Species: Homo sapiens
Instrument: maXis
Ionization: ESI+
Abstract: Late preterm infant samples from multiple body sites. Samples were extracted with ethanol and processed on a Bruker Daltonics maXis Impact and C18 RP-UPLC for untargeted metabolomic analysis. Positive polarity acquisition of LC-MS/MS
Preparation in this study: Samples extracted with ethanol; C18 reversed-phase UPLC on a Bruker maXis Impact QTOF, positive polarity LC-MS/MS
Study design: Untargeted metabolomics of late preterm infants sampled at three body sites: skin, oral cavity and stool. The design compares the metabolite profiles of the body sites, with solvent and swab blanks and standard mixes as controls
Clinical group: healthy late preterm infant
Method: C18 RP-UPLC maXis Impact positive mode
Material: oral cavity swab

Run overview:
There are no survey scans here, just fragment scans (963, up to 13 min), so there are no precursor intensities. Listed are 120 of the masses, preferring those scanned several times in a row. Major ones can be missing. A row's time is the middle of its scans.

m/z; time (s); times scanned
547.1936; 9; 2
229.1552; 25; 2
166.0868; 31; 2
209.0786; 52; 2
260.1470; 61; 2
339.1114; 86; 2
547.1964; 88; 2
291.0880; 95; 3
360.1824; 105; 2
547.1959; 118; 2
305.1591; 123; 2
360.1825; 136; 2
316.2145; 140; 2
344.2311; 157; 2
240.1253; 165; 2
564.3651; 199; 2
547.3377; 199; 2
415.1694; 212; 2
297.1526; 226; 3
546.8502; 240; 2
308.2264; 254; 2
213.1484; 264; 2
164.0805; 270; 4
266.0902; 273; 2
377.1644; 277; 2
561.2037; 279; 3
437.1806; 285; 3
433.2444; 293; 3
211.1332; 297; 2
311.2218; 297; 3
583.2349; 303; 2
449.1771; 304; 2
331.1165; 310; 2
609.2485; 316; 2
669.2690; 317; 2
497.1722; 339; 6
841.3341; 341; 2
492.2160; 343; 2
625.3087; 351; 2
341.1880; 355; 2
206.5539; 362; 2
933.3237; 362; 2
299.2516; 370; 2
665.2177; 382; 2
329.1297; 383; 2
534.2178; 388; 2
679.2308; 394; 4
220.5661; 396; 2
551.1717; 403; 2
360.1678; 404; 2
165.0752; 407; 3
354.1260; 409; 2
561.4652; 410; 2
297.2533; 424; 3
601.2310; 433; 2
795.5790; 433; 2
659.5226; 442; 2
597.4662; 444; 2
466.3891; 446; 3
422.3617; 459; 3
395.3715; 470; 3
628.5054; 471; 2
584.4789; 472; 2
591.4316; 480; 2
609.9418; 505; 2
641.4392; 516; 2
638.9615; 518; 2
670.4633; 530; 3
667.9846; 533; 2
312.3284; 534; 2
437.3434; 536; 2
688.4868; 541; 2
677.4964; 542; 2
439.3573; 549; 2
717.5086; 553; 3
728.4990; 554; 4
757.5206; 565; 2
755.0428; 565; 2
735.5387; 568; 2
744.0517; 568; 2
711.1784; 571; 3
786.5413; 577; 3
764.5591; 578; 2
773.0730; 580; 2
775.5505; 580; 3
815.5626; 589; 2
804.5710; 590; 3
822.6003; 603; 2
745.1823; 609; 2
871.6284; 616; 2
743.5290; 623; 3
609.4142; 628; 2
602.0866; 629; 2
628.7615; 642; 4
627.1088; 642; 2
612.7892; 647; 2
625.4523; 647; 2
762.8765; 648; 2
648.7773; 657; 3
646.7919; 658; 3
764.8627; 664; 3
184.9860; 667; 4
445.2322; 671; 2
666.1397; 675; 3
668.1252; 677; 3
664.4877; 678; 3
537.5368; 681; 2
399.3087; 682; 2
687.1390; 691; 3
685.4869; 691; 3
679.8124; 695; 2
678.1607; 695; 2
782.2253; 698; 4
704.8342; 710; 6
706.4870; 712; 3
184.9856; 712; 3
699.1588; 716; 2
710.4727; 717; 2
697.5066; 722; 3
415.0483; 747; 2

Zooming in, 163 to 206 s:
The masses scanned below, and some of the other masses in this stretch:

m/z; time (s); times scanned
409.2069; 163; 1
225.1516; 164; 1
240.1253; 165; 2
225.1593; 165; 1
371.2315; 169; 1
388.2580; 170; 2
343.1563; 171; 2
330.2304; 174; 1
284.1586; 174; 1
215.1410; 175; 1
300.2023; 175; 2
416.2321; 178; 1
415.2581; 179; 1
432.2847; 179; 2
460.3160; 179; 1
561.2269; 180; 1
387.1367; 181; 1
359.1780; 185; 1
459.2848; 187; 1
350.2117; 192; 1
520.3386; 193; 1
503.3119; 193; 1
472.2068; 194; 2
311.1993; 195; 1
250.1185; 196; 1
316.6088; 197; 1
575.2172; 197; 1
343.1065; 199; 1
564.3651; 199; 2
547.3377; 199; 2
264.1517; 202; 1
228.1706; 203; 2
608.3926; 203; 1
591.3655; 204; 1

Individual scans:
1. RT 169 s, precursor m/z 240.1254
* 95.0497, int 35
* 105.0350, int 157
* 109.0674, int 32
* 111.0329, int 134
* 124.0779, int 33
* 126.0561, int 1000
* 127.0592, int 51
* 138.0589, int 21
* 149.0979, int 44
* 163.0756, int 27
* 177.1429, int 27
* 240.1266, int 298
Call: Likely formula C12H17NO4 ([M+H]+, ion C12H18NO4+). Estimated probability 0.74.
Fragment ions:
  240.1266 precursor
  149.0979 C10H13O+ (C2H5NO3 lost)
  126.0561 C6H8NO2+
  105.0350 C7H5O+

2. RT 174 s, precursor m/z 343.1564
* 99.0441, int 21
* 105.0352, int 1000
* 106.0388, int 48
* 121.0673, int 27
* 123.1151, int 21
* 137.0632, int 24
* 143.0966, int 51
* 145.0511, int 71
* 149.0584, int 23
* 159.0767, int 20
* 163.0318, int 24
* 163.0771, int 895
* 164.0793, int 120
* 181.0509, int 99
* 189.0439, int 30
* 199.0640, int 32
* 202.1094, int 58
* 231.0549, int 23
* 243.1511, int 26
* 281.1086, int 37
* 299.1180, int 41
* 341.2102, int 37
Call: [M+H]+ of C20H22O5; a weak lead is Di(propylene glycol) dibenzoate, CC(COCC(C)OC(=O)c1ccccc1)OC(=O)c1ccccc1 or something close to it. This scan alone may not settle the call. Estimated probability 0.66.
Chance of each structure for C20H22O5 [M+H]+:
  28% Di(propylene glycol) dibenzoate, CC(COCC(C)OC(=O)c1ccccc1)OC(=O)c1ccccc1
  17% 2-(2-benzoyloxypropoxy)propyl benzoate, CC(COC(=O)c1ccccc1)OCC(C)OC(=O)c1ccccc1
  9% 3-(3-benzoyloxypropoxy)propyl benzoate, O=C(OCCCOCCCOC(=O)c1ccccc1)c1ccccc1
  46% none of these
Fragment ions:
  181.0509 C9H9O4+
  163.0771 C10H11O2+
  145.0511 C6H9O4+
  105.0352 C7H5O+

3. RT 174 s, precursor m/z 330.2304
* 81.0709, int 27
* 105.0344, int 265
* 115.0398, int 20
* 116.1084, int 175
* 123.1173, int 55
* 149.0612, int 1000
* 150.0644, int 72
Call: Candidate ion formulas, none certain: C17H32NO5+ 0.23.

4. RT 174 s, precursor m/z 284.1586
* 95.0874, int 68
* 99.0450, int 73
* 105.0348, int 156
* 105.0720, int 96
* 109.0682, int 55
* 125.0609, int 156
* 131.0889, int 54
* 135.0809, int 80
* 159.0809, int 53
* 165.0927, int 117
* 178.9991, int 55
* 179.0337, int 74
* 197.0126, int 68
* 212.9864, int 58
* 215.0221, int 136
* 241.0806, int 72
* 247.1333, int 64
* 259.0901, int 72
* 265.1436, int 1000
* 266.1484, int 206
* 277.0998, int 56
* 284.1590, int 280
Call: By mass alone: 95.0874 C7H11+. Candidate ion formulas, none certain: C13H22N3O4+ 0.22.

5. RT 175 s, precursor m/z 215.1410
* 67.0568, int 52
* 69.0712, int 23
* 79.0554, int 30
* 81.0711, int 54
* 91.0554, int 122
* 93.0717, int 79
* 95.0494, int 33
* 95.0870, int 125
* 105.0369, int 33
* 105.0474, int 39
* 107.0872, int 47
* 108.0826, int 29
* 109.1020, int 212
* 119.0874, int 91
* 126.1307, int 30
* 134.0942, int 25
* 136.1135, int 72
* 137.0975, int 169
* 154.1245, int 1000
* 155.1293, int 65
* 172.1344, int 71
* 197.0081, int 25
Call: Tentative composition C10H19N2O3+. Estimated probability 0.63.
Chance of each structure for C10H18N2O3 [M+H]+:
  23% 2-[1-[(carbamoylamino)methyl]cyclohexyl]acetic acid, NC(=O)NCC1(CC(=O)O)CCCCC1
  77% none of these
Fragment ions:
  172.1344 C9H18NO2+ (HNCO lost)
  154.1245 C9H16NO+ (CH3NO2 lost)
  137.0975 C9H13O+ (CH6N2O2 lost)
  136.1135 C9H14N+ (CH5NO3 lost)
  119.0874 C9H11+
  109.1020 C8H13+
  107.0872 C8H11+
  95.0870 C7H11+
  93.0717 C7H9+
  91.0554 C7H7+
  81.0711 C6H9+

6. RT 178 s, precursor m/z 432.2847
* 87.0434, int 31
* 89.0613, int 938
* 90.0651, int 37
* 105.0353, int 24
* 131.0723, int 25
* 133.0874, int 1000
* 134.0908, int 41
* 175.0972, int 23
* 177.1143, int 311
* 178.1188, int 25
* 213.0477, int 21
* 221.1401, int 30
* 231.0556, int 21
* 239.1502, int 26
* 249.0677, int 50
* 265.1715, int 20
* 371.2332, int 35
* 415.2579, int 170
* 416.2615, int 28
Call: Likely Nonaethylene glycol, OCCOCCOCCOCCOCCOCCOCCOCCOCCO (C18H38O10, [M+NH4]+). Estimated probability 0.87. Class: Organooxygen compounds.
Chance of each structure for C18H38O10 [M+NH4]+:
  87% Nonaethylene glycol, OCCOCCOCCOCCOCCOCCOCCOCCOCCO
  13% none of these
Fragment ions:
  415.2579 C18H39O10+ (NH3 lost)
  177.1143 C8H17O4+ (*CCOCCOCCOCCO)
  133.0874 C6H13O3+ (*CCOCCOCCO)
  89.0613 C4H9O2+ (*CCOCCO)

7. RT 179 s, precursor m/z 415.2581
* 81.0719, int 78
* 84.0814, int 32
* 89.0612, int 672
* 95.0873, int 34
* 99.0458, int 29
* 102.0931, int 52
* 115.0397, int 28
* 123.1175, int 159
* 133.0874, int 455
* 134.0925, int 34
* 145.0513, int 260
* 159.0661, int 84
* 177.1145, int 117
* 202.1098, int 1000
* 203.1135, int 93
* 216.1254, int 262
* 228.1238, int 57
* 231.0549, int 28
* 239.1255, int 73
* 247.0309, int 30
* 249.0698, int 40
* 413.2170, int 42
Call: Comes out with scan 6, and the two masses fit one molecule, C18H38O10, as [M+NH4]+ there and [M+H]+ here. So this ion is probably C18H39O10+.
Fragment ions:
  177.1145 C8H17O4+
  159.0661 C7H11O4+
  145.0513 C6H9O4+
  133.0874 C6H13O3+
  123.1175 C9H15+
  89.0612 C4H9O2+
  81.0719 C6H9+

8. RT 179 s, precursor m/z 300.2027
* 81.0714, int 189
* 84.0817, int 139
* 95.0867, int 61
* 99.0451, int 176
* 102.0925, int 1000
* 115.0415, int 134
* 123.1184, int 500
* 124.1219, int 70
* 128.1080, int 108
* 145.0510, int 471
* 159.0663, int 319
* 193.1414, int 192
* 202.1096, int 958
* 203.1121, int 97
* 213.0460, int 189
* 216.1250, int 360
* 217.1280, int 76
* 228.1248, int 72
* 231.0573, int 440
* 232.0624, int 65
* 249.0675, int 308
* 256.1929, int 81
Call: By mass alone: 123.1184 C9H15+, 95.0867 C7H11+, 84.0817 C5H10N+, 81.0714 C6H9+.

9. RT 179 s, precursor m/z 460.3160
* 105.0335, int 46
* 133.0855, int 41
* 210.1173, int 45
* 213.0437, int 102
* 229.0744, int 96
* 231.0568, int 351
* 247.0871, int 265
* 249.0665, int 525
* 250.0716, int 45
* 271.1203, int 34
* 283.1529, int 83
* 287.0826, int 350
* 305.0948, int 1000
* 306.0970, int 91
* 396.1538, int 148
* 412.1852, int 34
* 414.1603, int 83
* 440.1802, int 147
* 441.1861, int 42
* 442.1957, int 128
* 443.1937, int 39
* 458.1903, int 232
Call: Tentative composition C20H46NO10+. This scan alone may not settle the call. Some main peaks are unassigned, so the spectrum may be mixed.

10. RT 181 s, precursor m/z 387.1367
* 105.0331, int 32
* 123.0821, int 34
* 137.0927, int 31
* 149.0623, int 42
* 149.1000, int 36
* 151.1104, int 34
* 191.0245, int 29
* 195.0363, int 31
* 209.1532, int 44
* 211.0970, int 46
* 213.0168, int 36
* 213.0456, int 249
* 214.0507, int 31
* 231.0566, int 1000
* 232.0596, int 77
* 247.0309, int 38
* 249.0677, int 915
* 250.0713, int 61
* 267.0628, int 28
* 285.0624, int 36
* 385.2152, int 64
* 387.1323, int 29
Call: Reads as metal adduct ion. Estimated probability 0.60.

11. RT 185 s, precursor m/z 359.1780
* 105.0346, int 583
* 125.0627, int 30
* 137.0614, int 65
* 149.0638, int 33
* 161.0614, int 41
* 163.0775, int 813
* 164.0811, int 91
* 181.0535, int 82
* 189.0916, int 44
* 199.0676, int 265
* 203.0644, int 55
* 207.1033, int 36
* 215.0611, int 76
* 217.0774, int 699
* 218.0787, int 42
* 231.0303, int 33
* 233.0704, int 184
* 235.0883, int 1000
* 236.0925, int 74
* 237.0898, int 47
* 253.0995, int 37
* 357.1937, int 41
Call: Candidate ion formulas, none certain: C20H24FN2O3+ 0.10.

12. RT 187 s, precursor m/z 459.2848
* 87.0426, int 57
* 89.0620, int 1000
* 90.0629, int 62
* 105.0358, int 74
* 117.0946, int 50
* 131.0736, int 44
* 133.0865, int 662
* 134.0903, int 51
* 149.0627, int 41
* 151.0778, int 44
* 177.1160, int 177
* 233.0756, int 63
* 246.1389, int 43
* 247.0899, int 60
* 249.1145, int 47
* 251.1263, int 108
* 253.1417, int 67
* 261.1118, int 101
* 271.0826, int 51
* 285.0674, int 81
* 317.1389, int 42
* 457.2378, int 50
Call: Likely decaethylene glycol, OCCOCCOCCOCCOCCOCCOCCOCCOCCOCCO (C20H42O11, [M+H]+). Estimated probability 0.84. Class: Organooxygen compounds.
Chance of each structure for C20H42O11 [M+H]+:
  84% decaethylene glycol, OCCOCCOCCOCCOCCOCCOCCOCCOCCOCCO
  16% none of these
Fragment ions:
  251.1263 C14H19O4+
  249.1145 C14H17O4+
  151.0778 C9H11O2+
  133.0865 C6H13O3+ (*CCOCCOCCO)
  105.0358 C7H5O+
  89.0620 C4H9O2+ (*CCOCCO)
  87.0426 C4H7O2+

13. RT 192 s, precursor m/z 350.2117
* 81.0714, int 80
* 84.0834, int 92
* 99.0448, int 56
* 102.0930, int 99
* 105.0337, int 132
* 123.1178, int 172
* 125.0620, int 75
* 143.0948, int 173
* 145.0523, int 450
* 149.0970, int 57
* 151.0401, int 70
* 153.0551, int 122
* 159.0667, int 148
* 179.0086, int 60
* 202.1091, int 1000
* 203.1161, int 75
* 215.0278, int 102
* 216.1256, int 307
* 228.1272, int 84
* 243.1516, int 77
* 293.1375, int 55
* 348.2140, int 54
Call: Tentative composition C18H28N3O4+. This scan alone may not settle the call. Estimated probability 0.54.
Chance of each structure for C18H27N3O4 [M+H]+:
  32% Ile-Ala-Phe, CCC(C)C(N)C(=O)NC(C)C(=O)NC(Cc1ccccc1)C(=O)O
  3% Leu-Ala-Phe, CC(C)CC(N)C(=O)NC(C)C(=O)NC(Cc1ccccc1)C(=O)O
  65% none of these
Fragment ions:
  243.1516 C15H19N2O+
  216.1256 C10H18NO4+
  202.1091 C9H16NO4+
  159.0667 C7H11O4+
  153.0551 C8H9O3+
  151.0401 C8H7O3+
  149.0970 C10H13O+
  125.0620 C7H9O2+
  123.1178 C9H15+
  105.0337 C7H5O+
  102.0930 C5H12NO+
  99.0448 C5H7O2+
  81.0714 C6H9+

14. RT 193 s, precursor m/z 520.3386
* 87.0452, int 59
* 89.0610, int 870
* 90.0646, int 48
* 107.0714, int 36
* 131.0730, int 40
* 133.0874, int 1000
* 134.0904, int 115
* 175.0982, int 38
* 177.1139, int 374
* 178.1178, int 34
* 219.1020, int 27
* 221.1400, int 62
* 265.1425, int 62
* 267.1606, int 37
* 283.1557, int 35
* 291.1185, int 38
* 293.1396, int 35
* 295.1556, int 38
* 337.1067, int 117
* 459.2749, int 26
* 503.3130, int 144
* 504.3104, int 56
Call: Likely undecaethylene glycol, OCCOCCOCCOCCOCCOCCOCCOCCOCCOCCOCCO (C22H46O12, [M+NH4]+). Estimated probability 0.83. Class: Organooxygen compounds.
Chance of each structure for C22H46O12 [M+NH4]+:
  83% undecaethylene glycol, OCCOCCOCCOCCOCCOCCOCCOCCOCCOCCOCCO
  17% none of these
Fragment ions:
  503.3130 C22H47O12+ (NH3 lost)
  265.1425 C15H21O4+
  221.1400 C10H21O5+ (*CCOCCOCCOCCOCCO)
  177.1139 C8H17O4+ (*CCOCCOCCOCCO)
  133.0874 C6H13O3+ (*CCOCCOCCO)
  89.0610 C4H9O2+ (*CCOCCO)
  87.0452 C4H7O2+

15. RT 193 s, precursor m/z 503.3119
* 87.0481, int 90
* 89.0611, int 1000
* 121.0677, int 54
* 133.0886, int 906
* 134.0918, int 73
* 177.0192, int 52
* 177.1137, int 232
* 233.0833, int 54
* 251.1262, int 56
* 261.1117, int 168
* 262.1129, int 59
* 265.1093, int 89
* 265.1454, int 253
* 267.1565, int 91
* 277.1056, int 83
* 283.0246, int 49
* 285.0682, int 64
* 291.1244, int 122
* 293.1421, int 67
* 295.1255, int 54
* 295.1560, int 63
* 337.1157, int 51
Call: Appears at about the same time as scan 14, and together they fit one molecule, C22H46O12, as [M+NH4]+ there and [M+H]+ here. Likely undecaethylene glycol, OCCOCCOCCOCCOCCOCCOCCOCCOCCOCCOCCO (C22H46O12, [M+H]+). This scan alone may not settle the call. Estimated probability 0.77.
Chance of each structure for C22H46O12 [M+H]+:
  77% undecaethylene glycol, OCCOCCOCCOCCOCCOCCOCCOCCOCCOCCOCCO
  23% none of these
Fragment ions:
  265.1454 C15H21O4+
  265.1093 C14H17O5+
  261.1117 C15H17O4+
  251.1262 C14H19O4+
  233.0833 C13H13O4+
  177.1137 C8H17O4+ (*CCOCCOCCOCCO)
  177.0192 C9H5O4+
  89.0611 C4H9O2+ (*CCOCCO)

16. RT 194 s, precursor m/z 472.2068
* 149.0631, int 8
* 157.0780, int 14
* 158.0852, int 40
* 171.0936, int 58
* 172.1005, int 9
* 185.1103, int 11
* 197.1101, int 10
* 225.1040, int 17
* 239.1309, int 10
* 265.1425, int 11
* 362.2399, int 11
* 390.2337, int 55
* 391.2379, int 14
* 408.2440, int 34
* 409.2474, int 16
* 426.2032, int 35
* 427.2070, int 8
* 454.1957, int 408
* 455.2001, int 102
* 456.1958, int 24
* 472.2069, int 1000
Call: Neutral losses: H2O to 454.1957. Candidate ion formulas, none certain: C27H35ClNO2S+ 0.27.

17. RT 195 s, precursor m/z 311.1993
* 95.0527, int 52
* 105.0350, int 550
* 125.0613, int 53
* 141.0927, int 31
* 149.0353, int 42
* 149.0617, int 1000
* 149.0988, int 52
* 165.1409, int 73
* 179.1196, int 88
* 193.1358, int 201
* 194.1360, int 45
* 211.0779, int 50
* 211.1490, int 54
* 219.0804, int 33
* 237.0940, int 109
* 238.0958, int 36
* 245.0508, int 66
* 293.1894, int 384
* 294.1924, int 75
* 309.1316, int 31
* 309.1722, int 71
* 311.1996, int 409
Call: Tentative composition C16H27N2O4+. Estimated probability 0.77.
Fragment ions:
  311.1996 precursor
  293.1894 C16H25N2O3+ (H2O lost)
  193.1358 C11H17N2O+
  179.1196 C10H15N2O+
  165.1409 C10H17N2+
  149.0617 C9H9O2+
  149.0353 C7H5N2O2+
  125.0613 C7H9O2+
  105.0350 C7H5O+

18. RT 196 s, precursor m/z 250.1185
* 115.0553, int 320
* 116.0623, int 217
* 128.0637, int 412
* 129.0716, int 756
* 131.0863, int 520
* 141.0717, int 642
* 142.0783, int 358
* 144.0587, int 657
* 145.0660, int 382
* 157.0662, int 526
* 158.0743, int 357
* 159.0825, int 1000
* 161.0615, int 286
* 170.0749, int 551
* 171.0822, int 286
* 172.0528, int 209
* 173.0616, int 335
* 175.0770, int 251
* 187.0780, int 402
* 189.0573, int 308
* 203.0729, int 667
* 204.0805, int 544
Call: Ion formula C14H17O4+; adduct and structure open. What was isolated is the M+1 isotope of that ion. Estimated probability 0.92.

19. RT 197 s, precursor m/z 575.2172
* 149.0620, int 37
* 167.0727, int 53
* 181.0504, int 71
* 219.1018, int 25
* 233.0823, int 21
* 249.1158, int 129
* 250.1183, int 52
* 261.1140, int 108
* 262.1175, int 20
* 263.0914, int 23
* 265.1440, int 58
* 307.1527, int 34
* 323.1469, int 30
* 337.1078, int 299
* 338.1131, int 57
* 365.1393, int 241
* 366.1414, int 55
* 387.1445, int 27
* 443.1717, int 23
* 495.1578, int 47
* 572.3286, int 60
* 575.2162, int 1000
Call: Likely Lyoniside, COc1cc(C2c3c(cc(OC)c(O)c3OC)CC(CO)C2COC2OCC(O)C(O)C2O)cc(OC)c1O or a close isomer (C27H36O12, [M+Na]+). This scan alone may not settle the call. Estimated probability 0.71.
Chance of each structure for C27H36O12 [M+Na]+:
  21% Lyoniside, COc1cc(C2c3c(cc(OC)c(O)c3OC)CC(CO)C2COC2OCC(O)C(O)C2O)cc(OC)c1O
  4% COc1cc(C2c3c(cc(OC)c(OC4OCC(O)C(O)C4O)c3OC)CC(CO)C2CO)cc(OC)c1O
  75% none of these
Fragment ions:
  575.2162 precursor
  337.1078 C18H18NaO5+
  249.1158 C14H17O4+
  233.0823 C13H13O4+
  181.0504 C9H9O4+
  167.0727 C9H11O3+
  149.0620 C9H9O2+

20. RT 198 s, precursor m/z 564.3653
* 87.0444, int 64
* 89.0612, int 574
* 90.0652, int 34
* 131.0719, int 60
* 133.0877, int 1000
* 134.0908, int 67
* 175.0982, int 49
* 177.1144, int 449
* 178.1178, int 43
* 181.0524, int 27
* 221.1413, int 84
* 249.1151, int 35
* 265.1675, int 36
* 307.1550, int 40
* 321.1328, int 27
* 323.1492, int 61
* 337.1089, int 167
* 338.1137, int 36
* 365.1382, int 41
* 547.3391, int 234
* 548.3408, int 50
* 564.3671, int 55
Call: Best structure, with high confidence: dodecaethylene glycol, OCCOCCOCCOCCOCCOCCOCCOCCOCCOCCOCCOCCO (C24H50O13, [M+NH4]+). Estimated probability 0.94. Class: Organooxygen compounds.
Chance of each structure for C24H50O13 [M+NH4]+:
  94% dodecaethylene glycol, OCCOCCOCCOCCOCCOCCOCCOCCOCCOCCOCCOCCO
  6% none of these
Fragment ions:
  564.3671 precursor
  547.3391 C24H51O13+ (NH3 lost)
  307.1550 C17H23O5+
  177.1144 C8H17O4+ (*CCOCCOCCOCCO)
  175.0982 C8H15O4+
  133.0877 C6H13O3+ (*CCOCCOCCO)
  131.0719 C6H11O3+
  89.0612 C4H9O2+ (*CCOCCO)
  87.0444 C4H7O2+

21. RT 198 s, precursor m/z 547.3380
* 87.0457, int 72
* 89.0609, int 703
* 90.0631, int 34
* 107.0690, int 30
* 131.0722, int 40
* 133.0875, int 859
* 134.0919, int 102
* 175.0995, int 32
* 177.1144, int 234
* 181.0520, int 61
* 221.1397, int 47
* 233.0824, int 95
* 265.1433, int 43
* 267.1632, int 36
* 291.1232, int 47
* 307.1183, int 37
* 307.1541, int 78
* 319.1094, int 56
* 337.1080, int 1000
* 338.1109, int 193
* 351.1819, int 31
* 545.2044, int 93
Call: Comes out with scan 20, and the two masses fit one molecule, C24H50O13, as [M+NH4]+ there and [M+H]+ here. So this ion is probably C24H51O13+.
Fragment ions:
  291.1232 C16H19O5+
  265.1433 C15H21O4+
  233.0824 C13H13O4+
  221.1397 C10H21O5+
  181.0520 C9H9O4+
  177.1144 C8H17O4+
  133.0875 C6H13O3+
  89.0609 C4H9O2+
  87.0457 C4H7O2+

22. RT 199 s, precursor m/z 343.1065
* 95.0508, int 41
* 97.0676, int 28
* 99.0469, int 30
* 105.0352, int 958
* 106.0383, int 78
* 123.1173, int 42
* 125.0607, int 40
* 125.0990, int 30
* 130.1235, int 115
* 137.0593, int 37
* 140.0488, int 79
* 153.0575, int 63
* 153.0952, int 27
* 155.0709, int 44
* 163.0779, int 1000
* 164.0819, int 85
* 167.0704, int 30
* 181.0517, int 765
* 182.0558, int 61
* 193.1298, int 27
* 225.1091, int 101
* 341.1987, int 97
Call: [M+H-H2O]+ of C15H20O10; a weak lead is COc1cc(C(=O)OCC2OC(O)C(O)C(O)C2O)cc(OC)c1O or something close to it. Estimated probability 0.51.
Chance of each structure for C15H20O10 [M+H-H2O]+:
  30% COc1cc(C(=O)OCC2OC(O)C(O)C(O)C2O)cc(OC)c1O
  8% Benzoic acid + 1O, 2MeO, O-Hex, COc1cc(C(=O)OC2OC(CO)C(O)C(O)C2O)cc(OC)c1O
  5% COc1cc(C(=O)OC2C(O)OC(CO)C(O)C2O)cc(OC)c1O
  4% COc1cc(C(=O)OC2C(O)C(O)OC(CO)C2O)cc(OC)c1O (in silico)
  53% none of these
Fragment ions:
  181.0517 C9H9O4+
  163.0779 C10H11O2+
  155.0709 C8H11O3+
  125.0607 C7H9O2+
  123.1173 C9H15+
  105.0352 C7H5O+
  95.0508 C6H7O+

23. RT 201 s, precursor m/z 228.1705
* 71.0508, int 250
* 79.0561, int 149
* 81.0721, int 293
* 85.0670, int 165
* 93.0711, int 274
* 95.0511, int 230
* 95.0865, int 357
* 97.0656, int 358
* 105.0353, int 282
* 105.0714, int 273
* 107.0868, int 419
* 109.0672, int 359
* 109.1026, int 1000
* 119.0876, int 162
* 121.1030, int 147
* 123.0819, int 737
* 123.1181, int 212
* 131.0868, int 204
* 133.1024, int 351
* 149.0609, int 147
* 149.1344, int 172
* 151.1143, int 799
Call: Likely formula C13H22O3 ([M+H]+, ion C13H23O3+). What was isolated is the M+1 isotope of that ion. Estimated probability 0.74.

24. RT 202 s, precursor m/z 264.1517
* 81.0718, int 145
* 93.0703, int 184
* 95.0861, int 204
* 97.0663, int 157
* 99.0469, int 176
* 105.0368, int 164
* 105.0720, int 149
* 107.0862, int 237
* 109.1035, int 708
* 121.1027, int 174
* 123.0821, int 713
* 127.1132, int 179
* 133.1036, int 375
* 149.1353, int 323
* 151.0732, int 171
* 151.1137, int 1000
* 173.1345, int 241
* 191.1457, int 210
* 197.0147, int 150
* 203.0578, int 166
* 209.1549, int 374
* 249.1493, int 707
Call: Tentatively the lipid MG 9:1;O2 (C12H22O6, [M+H]+). What was isolated is the M+1 isotope of that ion. Estimated probability 0.67.

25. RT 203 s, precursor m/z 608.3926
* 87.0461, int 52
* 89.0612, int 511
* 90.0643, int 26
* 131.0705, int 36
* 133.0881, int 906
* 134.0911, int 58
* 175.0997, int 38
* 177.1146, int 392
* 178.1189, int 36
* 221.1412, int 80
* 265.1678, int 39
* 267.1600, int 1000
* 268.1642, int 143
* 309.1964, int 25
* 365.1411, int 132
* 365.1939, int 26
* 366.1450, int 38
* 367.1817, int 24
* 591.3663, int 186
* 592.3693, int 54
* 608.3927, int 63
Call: Tentatively HO-PEG13-OH, OCCOCCOCCOCCOCCOCCOCCOCCOCCOCCOCCOCCOCCO (C26H54O14, [M+NH4]+). Estimated probability 0.62. Class: Organooxygen compounds.
Chance of each structure for C26H54O14 [M+NH4]+:
  62% HO-PEG13-OH, OCCOCCOCCOCCOCCOCCOCCOCCOCCOCCOCCOCCOCCO
  38% none of these
Fragment ions:
  608.3927 precursor
  591.3663 C26H55O14+ (NH3 lost)
  267.1600 C15H23O4+
  221.1412 C10H21O5+
  177.1146 C8H17O4+
  133.0881 C6H13O3+
  89.0612 C4H9O2+
  87.0461 C4H7O2+

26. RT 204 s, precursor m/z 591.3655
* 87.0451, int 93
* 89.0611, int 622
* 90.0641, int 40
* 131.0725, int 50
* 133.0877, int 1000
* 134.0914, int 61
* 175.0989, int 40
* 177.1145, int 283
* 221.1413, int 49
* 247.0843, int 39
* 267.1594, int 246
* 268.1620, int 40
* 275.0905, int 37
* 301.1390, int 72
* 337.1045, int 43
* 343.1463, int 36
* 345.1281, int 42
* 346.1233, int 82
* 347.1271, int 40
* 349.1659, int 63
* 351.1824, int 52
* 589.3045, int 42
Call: Elutes with scan 25, and the two masses fit one molecule, C26H54O14, as [M+NH4]+ there and [M+H]+ here. Tentatively HO-PEG13-OH, OCCOCCOCCOCCOCCOCCOCCOCCOCCOCCOCCOCCOCCO (C26H54O14, [M+H]+). This scan alone may not settle the call. Estimated probability 0.67.
Chance of each structure for C26H54O14 [M+H]+:
  67% HO-PEG13-OH, OCCOCCOCCOCCOCCOCCOCCOCCOCCOCCOCCOCCOCCO
  33% none of these
Fragment ions:
  267.1594 C15H23O4+
  221.1413 C10H21O5+
  177.1145 C8H17O4+
  175.0989 C8H15O4+
  133.0877 C6H13O3+
  131.0725 C6H11O3+
  89.0611 C4H9O2+
  87.0451 C4H7O2+

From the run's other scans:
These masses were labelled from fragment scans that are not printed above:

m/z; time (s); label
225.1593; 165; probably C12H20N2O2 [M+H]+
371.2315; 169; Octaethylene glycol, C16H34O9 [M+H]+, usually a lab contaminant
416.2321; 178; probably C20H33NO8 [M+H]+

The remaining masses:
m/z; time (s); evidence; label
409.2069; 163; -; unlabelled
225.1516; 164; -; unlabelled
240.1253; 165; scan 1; probably C12H17NO4 [M+H]+
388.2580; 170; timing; probably [M+NH4]+ of the molecule that gives 371.2315 (Octaethylene glycol), usually a lab contaminant
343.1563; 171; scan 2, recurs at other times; tentatively Di(propylene glycol) dibenzoate or an isomer, C20H22O5 [M+H]+, usually a lab contaminant (perhaps background, or a peak's tail)
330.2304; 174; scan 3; unlabelled
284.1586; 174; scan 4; unlabelled
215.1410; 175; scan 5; tentatively C10H19N2O3+
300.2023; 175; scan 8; unlabelled
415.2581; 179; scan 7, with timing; probably [M+H]+ of the molecule that gives 432.2847 (likely Nonaethylene glycol), usually a lab contaminant
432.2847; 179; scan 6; likely Nonaethylene glycol, C18H38O10 [M+NH4]+, usually a lab contaminant
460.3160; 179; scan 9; tentatively C20H46NO10+ (the spectrum may be mixed)
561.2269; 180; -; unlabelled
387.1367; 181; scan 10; probably a metal adduct ion
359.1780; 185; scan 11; unlabelled
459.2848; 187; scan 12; likely decaethylene glycol, C20H42O11 [M+H]+, usually a lab contaminant
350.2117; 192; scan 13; tentatively C18H28N3O4+
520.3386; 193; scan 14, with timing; probably [M+NH4]+ of the molecule that gives 503.3119 (likely undecaethylene glycol), usually a lab contaminant
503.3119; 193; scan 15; likely undecaethylene glycol, C22H46O12 [M+H]+, usually a lab contaminant
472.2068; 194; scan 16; unlabelled
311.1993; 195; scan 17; tentatively C16H27N2O4+
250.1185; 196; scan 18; perhaps an isotope peak of C14H17O4+
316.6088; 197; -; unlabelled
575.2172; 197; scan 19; likely Lyoniside or an isomer, C27H36O12 [M+Na]+
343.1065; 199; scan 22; tentatively COc1cc(C(=O)OCC2OC(O)C(O)C(O)C2O)cc(OC)c1O or an isomer, C15H20O10 [M+H-H2O]+
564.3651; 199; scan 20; dodecaethylene glycol, C24H50O13 [M+NH4]+, usually a lab contaminant
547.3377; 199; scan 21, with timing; probably [M+H]+ of the molecule that gives 564.3651 (dodecaethylene glycol), usually a lab contaminant
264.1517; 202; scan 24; perhaps an isotope peak of C12H23O6+
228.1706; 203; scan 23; perhaps an isotope peak of C13H23O3+
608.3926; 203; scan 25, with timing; probably [M+NH4]+ of the molecule that gives 591.3655 (tentatively HO-PEG13-OH), usually a lab contaminant
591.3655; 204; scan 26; tentatively HO-PEG13-OH, C26H54O14 [M+H]+, usually a lab contaminant

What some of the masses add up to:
- At 169 s, 2 masses probably come from one molecule, Octaethylene glycol (C16H34O9), usually a lab contaminant: 371.2315 [M+H]+ and 388.2580 [M+NH4]+.
- At 179 s, 2 masses probably come from one molecule, likely Nonaethylene glycol (C18H38O10), usually a lab contaminant: 432.2847 [M+NH4]+ and 415.2581 [M+H]+.
- At 193 s, 2 masses probably come from one molecule, likely undecaethylene glycol (C22H46O12), usually a lab contaminant: 503.3119 [M+H]+ and 520.3386 [M+NH4]+.
- At 199 s, 2 masses probably come from one molecule, dodecaethylene glycol (C24H50O13), usually a lab contaminant: 564.3651 [M+NH4]+ and 547.3377 [M+H]+.
- At 204 s, 2 masses probably come from one molecule, tentatively HO-PEG13-OH (C26H54O14), usually a lab contaminant: 591.3655 [M+H]+ and 608.3926 [M+NH4]+.